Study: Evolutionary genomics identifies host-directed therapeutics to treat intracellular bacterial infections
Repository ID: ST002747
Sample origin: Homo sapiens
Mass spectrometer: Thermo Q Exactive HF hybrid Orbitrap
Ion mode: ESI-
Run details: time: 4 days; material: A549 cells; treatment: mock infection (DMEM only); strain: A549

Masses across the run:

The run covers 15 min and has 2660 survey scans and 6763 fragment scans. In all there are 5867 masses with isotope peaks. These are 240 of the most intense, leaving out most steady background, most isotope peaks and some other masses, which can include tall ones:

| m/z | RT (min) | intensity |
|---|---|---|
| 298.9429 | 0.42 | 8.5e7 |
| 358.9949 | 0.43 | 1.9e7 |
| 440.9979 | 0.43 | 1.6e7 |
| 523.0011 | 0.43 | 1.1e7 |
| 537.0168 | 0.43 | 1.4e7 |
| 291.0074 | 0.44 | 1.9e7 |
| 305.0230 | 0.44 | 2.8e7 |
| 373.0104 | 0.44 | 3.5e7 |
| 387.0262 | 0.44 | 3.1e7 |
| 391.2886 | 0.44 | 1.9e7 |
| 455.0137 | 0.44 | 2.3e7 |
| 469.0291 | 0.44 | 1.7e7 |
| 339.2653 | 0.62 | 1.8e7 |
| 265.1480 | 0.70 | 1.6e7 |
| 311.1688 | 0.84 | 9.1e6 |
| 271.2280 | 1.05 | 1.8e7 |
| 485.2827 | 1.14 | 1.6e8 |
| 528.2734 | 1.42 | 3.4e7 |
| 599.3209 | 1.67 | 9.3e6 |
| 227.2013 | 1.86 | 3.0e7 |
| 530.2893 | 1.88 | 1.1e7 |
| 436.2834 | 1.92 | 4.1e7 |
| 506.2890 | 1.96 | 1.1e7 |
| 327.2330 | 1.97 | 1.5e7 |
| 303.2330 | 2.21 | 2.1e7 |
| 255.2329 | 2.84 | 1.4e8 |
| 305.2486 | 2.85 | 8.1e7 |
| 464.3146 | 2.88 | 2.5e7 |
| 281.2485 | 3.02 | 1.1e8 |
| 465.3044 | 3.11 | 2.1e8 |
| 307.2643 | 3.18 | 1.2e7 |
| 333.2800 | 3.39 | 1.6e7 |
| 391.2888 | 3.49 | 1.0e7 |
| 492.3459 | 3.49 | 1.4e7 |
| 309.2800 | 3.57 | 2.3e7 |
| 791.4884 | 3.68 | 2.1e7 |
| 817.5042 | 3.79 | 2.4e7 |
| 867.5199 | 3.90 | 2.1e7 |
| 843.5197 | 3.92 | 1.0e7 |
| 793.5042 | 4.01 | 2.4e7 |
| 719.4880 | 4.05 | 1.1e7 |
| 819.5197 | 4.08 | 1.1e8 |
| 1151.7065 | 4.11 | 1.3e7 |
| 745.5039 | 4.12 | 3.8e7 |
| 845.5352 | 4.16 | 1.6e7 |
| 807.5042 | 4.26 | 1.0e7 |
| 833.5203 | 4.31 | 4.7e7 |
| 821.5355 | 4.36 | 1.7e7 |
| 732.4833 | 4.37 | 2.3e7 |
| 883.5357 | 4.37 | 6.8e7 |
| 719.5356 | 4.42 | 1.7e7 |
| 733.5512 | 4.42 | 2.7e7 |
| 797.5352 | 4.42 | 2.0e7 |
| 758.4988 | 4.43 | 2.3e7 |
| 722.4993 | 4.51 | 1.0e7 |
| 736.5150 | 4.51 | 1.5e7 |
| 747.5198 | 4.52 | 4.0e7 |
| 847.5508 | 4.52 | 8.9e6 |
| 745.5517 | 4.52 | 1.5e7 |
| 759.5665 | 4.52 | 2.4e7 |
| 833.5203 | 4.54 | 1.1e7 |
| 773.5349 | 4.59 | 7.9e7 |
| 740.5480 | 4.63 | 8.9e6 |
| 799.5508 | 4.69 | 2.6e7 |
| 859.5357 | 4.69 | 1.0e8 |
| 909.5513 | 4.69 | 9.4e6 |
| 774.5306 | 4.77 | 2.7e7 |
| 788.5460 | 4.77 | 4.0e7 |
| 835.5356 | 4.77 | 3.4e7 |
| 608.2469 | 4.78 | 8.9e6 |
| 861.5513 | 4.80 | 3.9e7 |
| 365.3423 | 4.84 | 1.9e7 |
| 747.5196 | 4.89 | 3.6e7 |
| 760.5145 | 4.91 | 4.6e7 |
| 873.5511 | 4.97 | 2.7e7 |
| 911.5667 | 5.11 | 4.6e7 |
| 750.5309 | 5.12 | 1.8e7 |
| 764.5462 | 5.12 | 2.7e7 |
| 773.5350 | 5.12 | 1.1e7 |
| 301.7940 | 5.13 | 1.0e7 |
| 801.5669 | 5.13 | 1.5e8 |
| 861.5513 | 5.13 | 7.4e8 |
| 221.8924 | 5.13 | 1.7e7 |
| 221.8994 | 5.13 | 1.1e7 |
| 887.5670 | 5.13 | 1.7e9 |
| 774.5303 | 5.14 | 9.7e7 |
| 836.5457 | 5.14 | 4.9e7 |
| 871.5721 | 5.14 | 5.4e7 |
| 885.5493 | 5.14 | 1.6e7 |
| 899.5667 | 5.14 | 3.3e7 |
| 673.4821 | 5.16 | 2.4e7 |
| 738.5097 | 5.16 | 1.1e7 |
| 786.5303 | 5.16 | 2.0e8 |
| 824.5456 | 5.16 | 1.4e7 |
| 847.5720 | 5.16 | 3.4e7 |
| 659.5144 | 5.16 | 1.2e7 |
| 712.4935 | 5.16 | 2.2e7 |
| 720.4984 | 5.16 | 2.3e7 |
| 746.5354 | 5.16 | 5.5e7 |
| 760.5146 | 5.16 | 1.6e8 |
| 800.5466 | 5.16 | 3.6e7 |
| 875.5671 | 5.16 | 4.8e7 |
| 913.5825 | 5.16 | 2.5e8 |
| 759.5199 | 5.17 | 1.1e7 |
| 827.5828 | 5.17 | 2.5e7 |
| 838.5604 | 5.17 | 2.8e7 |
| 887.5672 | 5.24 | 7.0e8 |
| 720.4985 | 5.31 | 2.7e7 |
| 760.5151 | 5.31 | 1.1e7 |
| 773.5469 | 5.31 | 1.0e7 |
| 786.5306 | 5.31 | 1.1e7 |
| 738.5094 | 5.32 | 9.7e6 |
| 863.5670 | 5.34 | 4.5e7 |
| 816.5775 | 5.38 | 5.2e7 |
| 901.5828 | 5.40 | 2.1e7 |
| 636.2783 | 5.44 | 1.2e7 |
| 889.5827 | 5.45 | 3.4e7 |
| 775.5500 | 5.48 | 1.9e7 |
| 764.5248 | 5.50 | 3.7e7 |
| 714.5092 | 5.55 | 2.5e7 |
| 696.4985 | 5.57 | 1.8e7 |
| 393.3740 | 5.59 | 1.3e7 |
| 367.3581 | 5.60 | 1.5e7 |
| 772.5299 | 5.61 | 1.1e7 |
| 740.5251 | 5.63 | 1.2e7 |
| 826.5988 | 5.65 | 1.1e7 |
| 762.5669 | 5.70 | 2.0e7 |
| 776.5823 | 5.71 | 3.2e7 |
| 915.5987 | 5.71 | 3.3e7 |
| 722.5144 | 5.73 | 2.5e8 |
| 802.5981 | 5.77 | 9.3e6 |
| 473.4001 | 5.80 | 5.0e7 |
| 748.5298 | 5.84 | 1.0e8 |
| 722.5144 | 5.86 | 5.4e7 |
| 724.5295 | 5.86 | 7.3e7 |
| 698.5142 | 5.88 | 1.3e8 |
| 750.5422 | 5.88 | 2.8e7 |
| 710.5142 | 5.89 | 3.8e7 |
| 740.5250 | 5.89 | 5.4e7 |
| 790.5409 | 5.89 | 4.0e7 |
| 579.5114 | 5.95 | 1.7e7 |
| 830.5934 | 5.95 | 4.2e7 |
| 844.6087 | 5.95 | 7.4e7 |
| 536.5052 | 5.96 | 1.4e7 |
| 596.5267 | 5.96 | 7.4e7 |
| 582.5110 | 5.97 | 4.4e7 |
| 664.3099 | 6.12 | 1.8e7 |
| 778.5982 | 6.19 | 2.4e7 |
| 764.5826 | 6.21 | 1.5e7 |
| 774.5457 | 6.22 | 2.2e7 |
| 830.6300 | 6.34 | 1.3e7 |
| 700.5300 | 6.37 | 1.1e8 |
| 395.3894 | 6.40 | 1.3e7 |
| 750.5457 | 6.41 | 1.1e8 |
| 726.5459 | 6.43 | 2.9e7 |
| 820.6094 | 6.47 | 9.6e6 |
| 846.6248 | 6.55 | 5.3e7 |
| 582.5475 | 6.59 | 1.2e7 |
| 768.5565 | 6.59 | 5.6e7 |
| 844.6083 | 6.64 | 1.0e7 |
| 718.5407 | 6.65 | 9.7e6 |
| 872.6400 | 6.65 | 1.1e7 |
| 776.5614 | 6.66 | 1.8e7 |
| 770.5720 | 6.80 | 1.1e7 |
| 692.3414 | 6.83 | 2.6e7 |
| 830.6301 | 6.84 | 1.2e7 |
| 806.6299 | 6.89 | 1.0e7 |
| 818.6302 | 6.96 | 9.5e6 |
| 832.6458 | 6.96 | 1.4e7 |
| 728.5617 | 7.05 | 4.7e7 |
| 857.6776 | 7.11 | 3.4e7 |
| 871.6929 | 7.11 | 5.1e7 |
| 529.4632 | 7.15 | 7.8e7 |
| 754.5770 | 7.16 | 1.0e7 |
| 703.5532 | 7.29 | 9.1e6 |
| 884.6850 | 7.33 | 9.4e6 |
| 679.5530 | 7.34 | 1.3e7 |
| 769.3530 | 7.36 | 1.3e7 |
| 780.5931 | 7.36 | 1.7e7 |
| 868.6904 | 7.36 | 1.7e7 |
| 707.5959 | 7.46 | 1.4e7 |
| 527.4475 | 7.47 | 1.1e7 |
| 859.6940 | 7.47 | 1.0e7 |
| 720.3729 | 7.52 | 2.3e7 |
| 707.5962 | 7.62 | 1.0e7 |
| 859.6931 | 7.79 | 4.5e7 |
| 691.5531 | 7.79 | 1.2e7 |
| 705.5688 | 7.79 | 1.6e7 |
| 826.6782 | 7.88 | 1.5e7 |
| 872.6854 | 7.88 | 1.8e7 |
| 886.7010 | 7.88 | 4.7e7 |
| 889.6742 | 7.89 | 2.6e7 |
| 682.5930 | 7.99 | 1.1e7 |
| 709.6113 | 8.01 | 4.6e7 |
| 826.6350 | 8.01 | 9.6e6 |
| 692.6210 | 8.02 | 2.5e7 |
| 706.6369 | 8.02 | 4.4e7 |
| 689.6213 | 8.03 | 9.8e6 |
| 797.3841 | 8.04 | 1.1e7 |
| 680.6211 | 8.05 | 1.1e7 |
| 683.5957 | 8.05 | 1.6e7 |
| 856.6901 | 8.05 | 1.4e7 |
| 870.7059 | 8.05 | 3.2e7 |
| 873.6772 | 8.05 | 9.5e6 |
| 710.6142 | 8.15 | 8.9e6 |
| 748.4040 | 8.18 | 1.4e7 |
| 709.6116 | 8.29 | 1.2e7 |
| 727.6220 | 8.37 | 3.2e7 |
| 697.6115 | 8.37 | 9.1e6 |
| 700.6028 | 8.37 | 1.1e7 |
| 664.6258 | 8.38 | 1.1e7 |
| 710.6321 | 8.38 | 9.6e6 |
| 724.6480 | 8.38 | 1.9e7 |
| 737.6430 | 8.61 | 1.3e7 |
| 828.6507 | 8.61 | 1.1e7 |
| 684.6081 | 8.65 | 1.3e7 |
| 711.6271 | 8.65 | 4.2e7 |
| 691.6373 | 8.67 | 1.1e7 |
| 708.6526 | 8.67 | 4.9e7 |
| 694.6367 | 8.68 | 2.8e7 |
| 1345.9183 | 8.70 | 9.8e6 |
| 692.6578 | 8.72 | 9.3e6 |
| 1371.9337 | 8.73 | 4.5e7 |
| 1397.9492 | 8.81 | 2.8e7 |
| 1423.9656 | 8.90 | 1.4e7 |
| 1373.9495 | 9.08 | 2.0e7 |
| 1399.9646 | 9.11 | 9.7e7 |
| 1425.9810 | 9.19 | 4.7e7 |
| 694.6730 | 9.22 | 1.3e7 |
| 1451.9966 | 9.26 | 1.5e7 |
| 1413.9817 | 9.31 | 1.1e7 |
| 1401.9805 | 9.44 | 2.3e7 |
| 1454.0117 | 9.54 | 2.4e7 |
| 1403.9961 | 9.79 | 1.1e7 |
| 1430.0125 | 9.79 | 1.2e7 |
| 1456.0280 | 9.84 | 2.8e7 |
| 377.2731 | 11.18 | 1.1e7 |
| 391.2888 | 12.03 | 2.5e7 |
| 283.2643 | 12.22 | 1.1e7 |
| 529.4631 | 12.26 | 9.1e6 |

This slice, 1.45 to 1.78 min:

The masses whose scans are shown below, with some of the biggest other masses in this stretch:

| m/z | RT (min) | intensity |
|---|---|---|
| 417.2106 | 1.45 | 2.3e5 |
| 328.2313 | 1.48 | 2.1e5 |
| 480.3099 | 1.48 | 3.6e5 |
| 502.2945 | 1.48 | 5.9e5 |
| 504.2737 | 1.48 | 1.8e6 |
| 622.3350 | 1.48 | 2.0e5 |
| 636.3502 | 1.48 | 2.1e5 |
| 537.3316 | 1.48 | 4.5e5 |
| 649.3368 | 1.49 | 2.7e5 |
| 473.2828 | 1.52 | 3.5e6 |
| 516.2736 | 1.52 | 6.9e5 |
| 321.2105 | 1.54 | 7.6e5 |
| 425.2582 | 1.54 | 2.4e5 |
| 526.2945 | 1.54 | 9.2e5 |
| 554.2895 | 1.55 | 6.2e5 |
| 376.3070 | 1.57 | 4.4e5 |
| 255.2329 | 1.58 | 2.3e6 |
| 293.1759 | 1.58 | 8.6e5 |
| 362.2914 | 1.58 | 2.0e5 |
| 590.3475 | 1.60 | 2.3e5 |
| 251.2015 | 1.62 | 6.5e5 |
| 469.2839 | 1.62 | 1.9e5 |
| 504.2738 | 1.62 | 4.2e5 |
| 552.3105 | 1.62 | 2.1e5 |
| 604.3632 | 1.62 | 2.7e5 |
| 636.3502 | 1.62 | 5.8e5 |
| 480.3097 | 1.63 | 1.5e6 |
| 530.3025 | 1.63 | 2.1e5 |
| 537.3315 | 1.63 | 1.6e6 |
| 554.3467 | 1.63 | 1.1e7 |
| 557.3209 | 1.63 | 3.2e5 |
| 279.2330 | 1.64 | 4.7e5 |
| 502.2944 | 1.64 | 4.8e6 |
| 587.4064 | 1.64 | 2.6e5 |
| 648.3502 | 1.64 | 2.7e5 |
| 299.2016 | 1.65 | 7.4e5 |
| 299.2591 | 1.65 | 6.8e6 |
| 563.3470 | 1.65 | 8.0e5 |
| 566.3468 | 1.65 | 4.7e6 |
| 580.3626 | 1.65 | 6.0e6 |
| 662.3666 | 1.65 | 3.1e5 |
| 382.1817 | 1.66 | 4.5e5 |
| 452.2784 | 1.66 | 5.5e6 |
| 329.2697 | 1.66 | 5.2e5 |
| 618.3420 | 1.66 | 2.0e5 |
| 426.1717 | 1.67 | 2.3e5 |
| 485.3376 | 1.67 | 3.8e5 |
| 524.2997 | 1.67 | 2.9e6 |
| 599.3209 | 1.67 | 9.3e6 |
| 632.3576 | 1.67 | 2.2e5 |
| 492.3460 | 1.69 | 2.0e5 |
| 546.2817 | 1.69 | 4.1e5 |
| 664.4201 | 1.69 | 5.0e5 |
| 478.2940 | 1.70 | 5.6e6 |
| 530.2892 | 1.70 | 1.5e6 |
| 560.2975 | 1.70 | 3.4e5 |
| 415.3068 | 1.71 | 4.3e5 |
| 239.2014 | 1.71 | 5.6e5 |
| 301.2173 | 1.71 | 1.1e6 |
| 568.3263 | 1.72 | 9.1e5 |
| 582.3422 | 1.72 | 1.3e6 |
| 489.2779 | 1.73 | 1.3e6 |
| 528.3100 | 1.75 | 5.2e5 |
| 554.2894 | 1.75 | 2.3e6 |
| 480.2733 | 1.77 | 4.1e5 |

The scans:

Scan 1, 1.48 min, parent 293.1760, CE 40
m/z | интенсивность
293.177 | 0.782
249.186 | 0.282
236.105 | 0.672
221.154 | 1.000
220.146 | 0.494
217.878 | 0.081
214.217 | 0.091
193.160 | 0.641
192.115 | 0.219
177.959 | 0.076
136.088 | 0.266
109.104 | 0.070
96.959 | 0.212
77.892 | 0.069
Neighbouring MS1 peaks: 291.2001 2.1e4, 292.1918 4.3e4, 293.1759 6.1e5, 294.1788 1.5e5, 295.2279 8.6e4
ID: Losses from the precursor: CO2 to 249.186. Formula candidates: C17H25O4- 0.87. If C17H25O4-: fragments: 249.186 C16H25O2-, 221.154 C14H21O2-, 193.160 C13H21O-. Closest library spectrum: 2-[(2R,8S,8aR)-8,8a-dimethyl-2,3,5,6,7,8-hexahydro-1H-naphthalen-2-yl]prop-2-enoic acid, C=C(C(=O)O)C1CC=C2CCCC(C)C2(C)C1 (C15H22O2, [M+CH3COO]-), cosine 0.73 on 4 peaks; too weak to name it.

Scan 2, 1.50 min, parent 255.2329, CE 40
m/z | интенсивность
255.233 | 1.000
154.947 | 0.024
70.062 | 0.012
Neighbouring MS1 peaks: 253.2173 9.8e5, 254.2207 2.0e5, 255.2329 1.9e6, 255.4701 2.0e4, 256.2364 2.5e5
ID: Best ion formula, uncertain: C16H31O2-. This scan alone may not settle the call.

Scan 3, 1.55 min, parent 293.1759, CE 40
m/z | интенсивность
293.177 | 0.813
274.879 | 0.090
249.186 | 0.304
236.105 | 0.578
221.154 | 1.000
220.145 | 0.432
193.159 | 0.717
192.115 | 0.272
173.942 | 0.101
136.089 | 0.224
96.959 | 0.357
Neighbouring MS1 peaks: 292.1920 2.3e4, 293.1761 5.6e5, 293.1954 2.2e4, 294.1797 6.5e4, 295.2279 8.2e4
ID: Losses from the precursor: CO2 to 249.186. Formula candidates: C17H25O4- 0.82. If C17H25O4-: fragments: 249.186 C16H25O2-, 221.154 C14H21O2-, 193.159 C13H21O-. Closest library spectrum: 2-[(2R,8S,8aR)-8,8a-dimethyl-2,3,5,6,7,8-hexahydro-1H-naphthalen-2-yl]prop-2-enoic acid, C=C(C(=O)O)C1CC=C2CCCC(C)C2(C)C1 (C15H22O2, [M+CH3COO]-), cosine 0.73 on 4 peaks; too weak to name it.

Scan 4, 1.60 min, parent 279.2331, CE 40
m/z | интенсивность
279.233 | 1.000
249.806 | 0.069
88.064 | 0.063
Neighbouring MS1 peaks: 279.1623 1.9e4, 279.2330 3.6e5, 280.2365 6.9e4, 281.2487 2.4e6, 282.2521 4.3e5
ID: Best ion formula, uncertain: C18H31O2-. This scan alone may not settle the call.

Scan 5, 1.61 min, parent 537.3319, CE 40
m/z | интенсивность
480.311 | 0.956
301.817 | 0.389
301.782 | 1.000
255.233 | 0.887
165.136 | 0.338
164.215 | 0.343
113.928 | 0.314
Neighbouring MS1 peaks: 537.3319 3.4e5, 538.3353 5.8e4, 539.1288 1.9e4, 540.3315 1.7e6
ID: Best ion formula, uncertain: C25H50N2O8P-. This scan alone may not settle the call. Much of the strong signal is not assigned to this ion.

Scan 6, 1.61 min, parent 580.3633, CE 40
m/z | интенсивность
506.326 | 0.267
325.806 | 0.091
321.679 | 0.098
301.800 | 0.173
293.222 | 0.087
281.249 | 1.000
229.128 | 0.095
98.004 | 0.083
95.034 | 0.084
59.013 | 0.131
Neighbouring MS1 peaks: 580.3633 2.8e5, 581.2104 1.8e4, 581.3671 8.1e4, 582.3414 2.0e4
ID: Best ion formula, uncertain: C28H55NO9P-. This scan alone may not settle the call. Confidence 0.79.
Peak assignments:
  m/z 59.013 C2H3O2-
  m/z 281.249 C18H33O2-
  m/z 506.326 C25H49NO7P- loss of C3H6O2

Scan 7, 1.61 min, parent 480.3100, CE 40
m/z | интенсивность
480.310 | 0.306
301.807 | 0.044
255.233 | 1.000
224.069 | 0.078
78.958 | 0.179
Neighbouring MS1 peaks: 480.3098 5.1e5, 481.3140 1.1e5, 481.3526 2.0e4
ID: C23H47NO7P-; most likely C23H48NO7P as [M-H]-. No structure assigned. Confidence 0.98. Likely class: Glycerophospholipids.
Peak assignments:
  m/z 224.069 C7H15NO5P-
  m/z 255.233 C16H31O2-
  m/z 480.310 C23H47NO7P- precursor

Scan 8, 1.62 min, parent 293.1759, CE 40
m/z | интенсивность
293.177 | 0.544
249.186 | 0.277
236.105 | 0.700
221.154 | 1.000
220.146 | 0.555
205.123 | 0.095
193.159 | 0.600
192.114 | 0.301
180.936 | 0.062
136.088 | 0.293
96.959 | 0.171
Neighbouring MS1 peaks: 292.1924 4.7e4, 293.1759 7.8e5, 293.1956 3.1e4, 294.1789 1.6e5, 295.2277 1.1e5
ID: Losses from the precursor: CO2 to 249.186. Formula: undetermined. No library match.

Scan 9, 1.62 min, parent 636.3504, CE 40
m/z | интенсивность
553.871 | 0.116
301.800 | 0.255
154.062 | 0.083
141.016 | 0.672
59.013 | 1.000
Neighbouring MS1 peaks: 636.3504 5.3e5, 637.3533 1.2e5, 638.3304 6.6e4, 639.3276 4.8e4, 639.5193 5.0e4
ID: Best ion formula, uncertain: C30H55NO11P-. This ion alone may not settle the call. Much of the strong signal is not assigned to this ion.

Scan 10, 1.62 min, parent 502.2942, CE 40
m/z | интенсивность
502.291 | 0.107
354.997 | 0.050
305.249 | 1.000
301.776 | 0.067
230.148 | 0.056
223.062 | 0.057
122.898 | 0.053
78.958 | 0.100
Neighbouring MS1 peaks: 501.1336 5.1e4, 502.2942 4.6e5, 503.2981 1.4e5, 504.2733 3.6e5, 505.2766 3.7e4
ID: C25H45NO7P-; most likely C25H46NO7P as [M-H]-. No structure assigned. Confidence 0.84. Likely class: Glycerophospholipids.
Peak assignments:
  m/z 305.249 C20H33O2-
  m/z 502.291 C25H45NO7P- precursor

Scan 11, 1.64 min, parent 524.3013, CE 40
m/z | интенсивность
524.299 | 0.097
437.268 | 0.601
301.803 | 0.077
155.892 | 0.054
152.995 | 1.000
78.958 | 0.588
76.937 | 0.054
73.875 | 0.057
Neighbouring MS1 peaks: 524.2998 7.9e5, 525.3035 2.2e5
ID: Tentatively the lipid LPS 18:0 (C24H48NO9P, [M-H]-). This scan alone may not settle the call. Confidence 0.60.
Peak assignments:
  m/z 152.995 C3H6O5P-
  m/z 437.268 C21H42O7P- loss of C3H5NO2
  m/z 524.299 C24H47NO9P- precursor

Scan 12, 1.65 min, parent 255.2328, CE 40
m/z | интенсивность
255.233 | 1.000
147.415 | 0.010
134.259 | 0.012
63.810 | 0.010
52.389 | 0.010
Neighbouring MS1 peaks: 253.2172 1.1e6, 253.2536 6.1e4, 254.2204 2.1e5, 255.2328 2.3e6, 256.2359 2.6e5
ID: Best ion formula, uncertain: C16H31O2-. This scan alone may not settle the call.

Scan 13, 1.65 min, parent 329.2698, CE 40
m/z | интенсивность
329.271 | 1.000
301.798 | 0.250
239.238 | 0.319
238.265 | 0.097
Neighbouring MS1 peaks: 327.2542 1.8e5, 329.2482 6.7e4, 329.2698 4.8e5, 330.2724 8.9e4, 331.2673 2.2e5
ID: Best ion formula, uncertain: C19H37O4-. This scan alone may not settle the call.

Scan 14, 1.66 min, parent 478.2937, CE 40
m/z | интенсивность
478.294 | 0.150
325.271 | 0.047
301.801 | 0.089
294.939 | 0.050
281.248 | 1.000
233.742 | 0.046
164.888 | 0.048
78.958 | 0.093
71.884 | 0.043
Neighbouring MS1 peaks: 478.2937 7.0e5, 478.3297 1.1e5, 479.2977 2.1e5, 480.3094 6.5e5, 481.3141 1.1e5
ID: Tentatively the lipid LPE 18:1 (C23H46NO7P, [M-H]-). This scan alone may not settle the call. Confidence 0.51.
Peak assignments:
  m/z 281.248 C18H33O2-
  m/z 478.294 C23H45NO7P- precursor

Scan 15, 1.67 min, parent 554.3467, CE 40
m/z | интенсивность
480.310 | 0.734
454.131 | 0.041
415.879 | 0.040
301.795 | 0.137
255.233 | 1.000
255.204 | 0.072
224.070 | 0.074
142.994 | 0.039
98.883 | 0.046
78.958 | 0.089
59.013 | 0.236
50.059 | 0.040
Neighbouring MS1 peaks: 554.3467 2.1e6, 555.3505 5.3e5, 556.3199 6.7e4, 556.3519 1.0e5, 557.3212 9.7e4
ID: Tentatively the lipid LPC 16:0 (C24H50NO7P, [M+CH3COO]-). This scan alone may not settle the call. Confidence 0.69.
Peak assignments:
  m/z 224.070 C7H15NO5P-
  m/z 255.233 C16H31O2-
  m/z 480.310 C23H47NO7P- loss of C3H6O2

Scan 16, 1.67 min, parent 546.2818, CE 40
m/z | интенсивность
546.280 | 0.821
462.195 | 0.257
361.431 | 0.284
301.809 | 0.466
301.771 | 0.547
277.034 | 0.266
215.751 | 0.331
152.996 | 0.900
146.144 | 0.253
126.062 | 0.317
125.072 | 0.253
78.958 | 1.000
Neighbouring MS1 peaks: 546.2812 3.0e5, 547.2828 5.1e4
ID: Elutes with scan 11, and together they fit one molecule, C24H48NO9P, as [M-H]- there and [M+Na-2H]- here. The ion is then C24H46NNaO9P-.

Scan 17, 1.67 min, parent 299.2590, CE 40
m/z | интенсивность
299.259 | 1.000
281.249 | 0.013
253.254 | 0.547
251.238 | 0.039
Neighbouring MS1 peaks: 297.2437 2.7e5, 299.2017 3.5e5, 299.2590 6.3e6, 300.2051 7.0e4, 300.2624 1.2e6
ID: The ion is C18H35O3-. Confidence 1.00. Likely class: Fatty Acyls.
Peak assignments:
  m/z 251.238 C17H31O- loss of CH4O2
  m/z 253.254 C17H33O- loss of CH2O2
  m/z 299.259 C18H35O3- precursor

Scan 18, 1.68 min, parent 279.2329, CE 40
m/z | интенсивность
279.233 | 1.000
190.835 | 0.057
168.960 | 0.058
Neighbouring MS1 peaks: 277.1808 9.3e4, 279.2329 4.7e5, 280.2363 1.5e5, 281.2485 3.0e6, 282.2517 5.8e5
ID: Best ion formula, uncertain: C18H31O2-. This scan alone may not settle the call.

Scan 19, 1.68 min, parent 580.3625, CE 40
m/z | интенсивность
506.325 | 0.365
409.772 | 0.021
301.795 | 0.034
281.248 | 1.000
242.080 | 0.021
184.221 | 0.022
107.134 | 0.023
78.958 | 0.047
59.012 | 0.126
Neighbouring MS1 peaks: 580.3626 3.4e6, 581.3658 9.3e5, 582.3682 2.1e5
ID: Tentatively the lipid LPC 18:1 (C26H52NO7P, [M+CH3COO]-). Confidence 0.57.
Peak assignments:
  m/z 78.958 O3P-
  m/z 281.248 C18H33O2-
  m/z 506.325 C25H49NO7P- loss of C3H6O2

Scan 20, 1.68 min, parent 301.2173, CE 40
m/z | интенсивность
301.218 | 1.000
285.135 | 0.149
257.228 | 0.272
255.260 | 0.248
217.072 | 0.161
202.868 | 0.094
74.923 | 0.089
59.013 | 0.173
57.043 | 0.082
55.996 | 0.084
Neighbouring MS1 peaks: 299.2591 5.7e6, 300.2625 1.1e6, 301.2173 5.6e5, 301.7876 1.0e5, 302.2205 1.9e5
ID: Best ion formula, uncertain: C20H29O2-. This scan alone may not settle the call.

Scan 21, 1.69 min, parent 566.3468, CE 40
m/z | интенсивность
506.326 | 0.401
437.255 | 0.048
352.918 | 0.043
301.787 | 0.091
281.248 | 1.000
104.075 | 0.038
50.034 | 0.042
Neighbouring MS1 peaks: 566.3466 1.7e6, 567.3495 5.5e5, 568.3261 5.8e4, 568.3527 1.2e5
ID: Comes out with scan 19, and the two masses fit one molecule, C26H52NO7P, as [M+CH3COO]- there and [M+HCOO]- here. Lipid: LPC 18:1 (C26H52NO7P, [M+HCOO]-). The chain is known only by its carbons and double bonds.
Peak assignments:
  m/z 281.248 C18H33O2-
  m/z 506.326 C25H49NO7P- loss of C2H4O2

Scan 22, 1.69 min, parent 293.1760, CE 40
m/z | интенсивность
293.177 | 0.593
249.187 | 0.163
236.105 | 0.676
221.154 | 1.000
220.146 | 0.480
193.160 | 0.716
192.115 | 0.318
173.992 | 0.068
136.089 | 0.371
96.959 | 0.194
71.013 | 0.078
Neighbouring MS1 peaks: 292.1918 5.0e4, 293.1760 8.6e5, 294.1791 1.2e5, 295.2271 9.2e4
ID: Formula candidates: C17H25O4- 0.85. If C17H25O4-: assigned ions: 221.154 C14H21O2-, 193.160 C13H21O-. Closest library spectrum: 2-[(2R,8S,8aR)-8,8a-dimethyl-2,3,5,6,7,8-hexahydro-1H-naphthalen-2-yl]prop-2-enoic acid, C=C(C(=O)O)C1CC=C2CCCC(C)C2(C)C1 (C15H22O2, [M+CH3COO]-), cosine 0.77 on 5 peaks; too weak to name it.

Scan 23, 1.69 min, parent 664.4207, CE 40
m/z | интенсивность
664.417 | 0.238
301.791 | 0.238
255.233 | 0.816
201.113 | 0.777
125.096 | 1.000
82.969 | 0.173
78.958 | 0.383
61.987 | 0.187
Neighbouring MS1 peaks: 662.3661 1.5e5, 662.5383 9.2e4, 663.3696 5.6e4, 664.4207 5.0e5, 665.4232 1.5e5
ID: The ion is C33H63NO10P-. Confidence 0.99. Likely class: Glycerophospholipids.
Peak assignments:
  m/z 125.096 C8H13O-
  m/z 201.113 C10H17O4-
  m/z 255.233 C16H31O2-
  m/z 664.417 C33H63NO10P- precursor

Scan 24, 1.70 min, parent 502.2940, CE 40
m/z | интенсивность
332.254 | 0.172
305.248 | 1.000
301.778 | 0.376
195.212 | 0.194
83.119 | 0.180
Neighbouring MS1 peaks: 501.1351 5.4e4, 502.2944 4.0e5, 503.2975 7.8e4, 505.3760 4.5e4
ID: Tentatively the lipid LPE 20:3 (C25H46NO7P, [M-H]-). Confidence 0.53.
Peak assignments:
  m/z 195.212 C14H27-
  m/z 305.248 C20H33O2-

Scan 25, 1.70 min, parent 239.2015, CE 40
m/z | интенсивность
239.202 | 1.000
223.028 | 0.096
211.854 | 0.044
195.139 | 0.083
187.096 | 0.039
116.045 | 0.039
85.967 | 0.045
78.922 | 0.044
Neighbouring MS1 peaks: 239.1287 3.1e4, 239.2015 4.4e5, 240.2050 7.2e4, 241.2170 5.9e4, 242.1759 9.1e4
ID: Best ion formula, uncertain: C15H27O2-. This scan alone may not settle the call.

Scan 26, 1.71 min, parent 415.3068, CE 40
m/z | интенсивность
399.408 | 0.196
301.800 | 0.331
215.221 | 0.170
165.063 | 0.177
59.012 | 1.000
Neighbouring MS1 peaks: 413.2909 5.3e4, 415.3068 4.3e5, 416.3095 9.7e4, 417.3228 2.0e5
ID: Best ion formula, uncertain: C23H43O6-. This scan alone may not settle the call.

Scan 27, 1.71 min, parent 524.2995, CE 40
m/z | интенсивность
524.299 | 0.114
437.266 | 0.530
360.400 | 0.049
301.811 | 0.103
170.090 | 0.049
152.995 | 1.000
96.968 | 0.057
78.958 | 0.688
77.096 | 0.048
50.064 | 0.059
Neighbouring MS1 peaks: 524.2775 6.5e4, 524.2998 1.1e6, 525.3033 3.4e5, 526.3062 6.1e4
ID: Best ion formula, uncertain: C24H47NO9P-. Confidence 0.88. Likely class: Glycerophospholipids. This scan alone may not settle the call.
Peak assignments:
  m/z 152.995 C3H6O5P-
  m/z 437.266 C21H42O7P- loss of C3H5NO2
  m/z 524.299 C24H47NO9P- precursor

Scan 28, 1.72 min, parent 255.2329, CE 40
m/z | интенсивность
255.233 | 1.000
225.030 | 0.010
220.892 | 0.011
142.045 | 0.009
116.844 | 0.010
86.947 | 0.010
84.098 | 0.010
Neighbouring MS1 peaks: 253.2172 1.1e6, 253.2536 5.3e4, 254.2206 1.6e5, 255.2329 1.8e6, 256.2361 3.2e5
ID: Best ion formula, uncertain: C16H31O2-. This scan alone may not settle the call.

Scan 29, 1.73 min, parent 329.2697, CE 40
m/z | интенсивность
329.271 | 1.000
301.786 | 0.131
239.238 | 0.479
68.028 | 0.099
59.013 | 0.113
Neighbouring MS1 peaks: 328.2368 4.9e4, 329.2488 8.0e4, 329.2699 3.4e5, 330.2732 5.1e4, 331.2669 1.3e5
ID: Best ion formula, uncertain: C19H37O4-. Confidence 0.52.
Peak assignments:
  m/z 59.013 C2H3O2-
  m/z 239.238 C16H31O- loss of C3H6O3
  m/z 329.271 C19H37O4- precursor

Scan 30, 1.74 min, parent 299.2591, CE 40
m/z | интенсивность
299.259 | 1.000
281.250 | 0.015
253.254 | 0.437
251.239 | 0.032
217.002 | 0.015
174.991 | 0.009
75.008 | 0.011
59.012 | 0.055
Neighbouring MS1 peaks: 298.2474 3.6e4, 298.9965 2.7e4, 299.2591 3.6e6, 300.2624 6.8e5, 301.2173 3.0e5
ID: Best ion formula, uncertain: C18H35O3-. Confidence 0.84. Likely class: Fatty Acyls. This scan alone may not settle the call.
Peak assignments:
  m/z 251.239 C17H31O- loss of CH4O2
  m/z 253.254 C17H33O- loss of CH2O2
  m/z 299.259 C18H35O3- precursor

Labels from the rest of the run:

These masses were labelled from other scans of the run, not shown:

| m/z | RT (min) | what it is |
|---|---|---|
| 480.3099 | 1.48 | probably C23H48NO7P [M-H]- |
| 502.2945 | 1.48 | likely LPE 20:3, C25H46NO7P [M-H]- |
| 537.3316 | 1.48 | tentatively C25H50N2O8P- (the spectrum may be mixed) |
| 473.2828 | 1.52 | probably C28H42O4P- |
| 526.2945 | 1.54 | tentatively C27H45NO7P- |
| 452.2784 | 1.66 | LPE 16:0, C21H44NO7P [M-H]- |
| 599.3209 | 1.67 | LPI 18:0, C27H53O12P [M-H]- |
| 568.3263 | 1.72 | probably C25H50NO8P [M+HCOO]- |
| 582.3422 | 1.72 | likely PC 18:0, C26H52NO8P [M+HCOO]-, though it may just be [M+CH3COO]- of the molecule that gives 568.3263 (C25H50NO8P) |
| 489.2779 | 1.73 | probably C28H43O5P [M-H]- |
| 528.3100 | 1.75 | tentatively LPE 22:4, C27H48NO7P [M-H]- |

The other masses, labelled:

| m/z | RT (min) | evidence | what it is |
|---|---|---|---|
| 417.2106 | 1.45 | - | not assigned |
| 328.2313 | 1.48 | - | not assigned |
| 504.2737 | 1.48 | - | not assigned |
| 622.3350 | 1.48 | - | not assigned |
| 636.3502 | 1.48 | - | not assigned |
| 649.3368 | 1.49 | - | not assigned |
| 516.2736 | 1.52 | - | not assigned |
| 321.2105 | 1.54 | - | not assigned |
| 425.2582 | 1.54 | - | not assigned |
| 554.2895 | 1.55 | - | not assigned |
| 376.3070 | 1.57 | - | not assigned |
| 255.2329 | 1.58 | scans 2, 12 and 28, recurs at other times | tentatively C16H31O2- (perhaps background, or a peak's tail) |
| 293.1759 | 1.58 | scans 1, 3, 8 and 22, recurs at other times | not assigned (perhaps background, or a peak's tail) |
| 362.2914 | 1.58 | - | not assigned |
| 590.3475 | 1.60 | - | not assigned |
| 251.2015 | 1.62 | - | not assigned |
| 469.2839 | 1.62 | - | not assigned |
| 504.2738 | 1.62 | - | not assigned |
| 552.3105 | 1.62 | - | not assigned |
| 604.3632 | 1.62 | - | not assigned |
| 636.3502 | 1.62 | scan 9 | tentatively C30H55NO11P- (the spectrum may be mixed) |
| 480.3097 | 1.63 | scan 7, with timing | C23H47NO7P-, probably an in-source fragment of the molecule that gives 554.3467 (tentatively LPC 16:0) |
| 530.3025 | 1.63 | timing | probably [M+Cl]- of the molecule that gives 554.3467 (tentatively LPC 16:0) |
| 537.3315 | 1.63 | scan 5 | tentatively C25H50N2O8P- (the spectrum may be mixed) |
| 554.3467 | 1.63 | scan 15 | tentatively LPC 16:0, C24H50NO7P [M+CH3COO]- |
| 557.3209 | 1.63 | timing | probably [M+NO3]- of the molecule that gives 554.3467 (tentatively LPC 16:0) |
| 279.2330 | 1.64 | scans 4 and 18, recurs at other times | tentatively C18H31O2- (perhaps background, or a peak's tail) |
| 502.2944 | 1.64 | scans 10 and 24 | tentatively LPE 20:3, C25H46NO7P [M-H]- |
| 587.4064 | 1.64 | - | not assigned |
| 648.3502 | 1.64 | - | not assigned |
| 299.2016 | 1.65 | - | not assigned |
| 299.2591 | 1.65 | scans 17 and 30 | C18H35O3- |
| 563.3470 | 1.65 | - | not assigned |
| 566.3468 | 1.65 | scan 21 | LPC 18:1, C26H52NO7P [M+HCOO]- |
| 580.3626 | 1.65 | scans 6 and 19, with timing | probably [M+CH3COO]- of the molecule that gives 566.3468 (LPC 18:1) |
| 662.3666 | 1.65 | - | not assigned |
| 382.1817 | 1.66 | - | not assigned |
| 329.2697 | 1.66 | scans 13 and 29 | tentatively C19H37O4- |
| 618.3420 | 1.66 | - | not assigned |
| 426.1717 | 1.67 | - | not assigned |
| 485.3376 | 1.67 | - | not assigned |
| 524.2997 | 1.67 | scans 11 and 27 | tentatively LPS 18:0, C24H48NO9P [M-H]- |
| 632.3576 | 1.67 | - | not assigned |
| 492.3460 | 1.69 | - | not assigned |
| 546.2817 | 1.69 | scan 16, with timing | probably [M-H+HCOONa]- of the molecule that gives 478.2940 (tentatively LPE 18:1) |
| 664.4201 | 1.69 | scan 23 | C33H63NO10P- |
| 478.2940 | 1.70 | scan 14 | tentatively LPE 18:1, C23H46NO7P [M-H]- |
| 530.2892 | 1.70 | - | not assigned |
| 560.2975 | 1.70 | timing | probably [M-H+CH3COONa]- of the molecule that gives 478.2940 (tentatively LPE 18:1) |
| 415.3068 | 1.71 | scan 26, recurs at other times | tentatively C23H43O6- (perhaps background, or a peak's tail) |
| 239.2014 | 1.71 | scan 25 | tentatively C15H27O2- |
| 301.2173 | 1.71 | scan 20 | tentatively C20H29O2- |
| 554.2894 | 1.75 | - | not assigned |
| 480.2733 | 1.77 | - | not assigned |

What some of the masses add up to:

- At 1.63 min, 4 masses probably come from one molecule, tentatively LPC 16:0 (C24H50NO7P): 554.3467 [M+CH3COO]-, 530.3025 [M+Cl]-, 557.3209 [M+NO3]- and 480.3097 fragment.
- At 1.65 min, 2 masses probably come from one molecule, LPC 18:1 (C26H52NO7P): 566.3468 [M+HCOO]- and 580.3626 [M+CH3COO]-.
- At 1.70 min, 3 masses probably come from one molecule, tentatively LPE 18:1 (C23H46NO7P): 478.2940 [M-H]-, 546.2817 [M-H+HCOONa]- and 560.2975 [M-H+CH3COONa]-.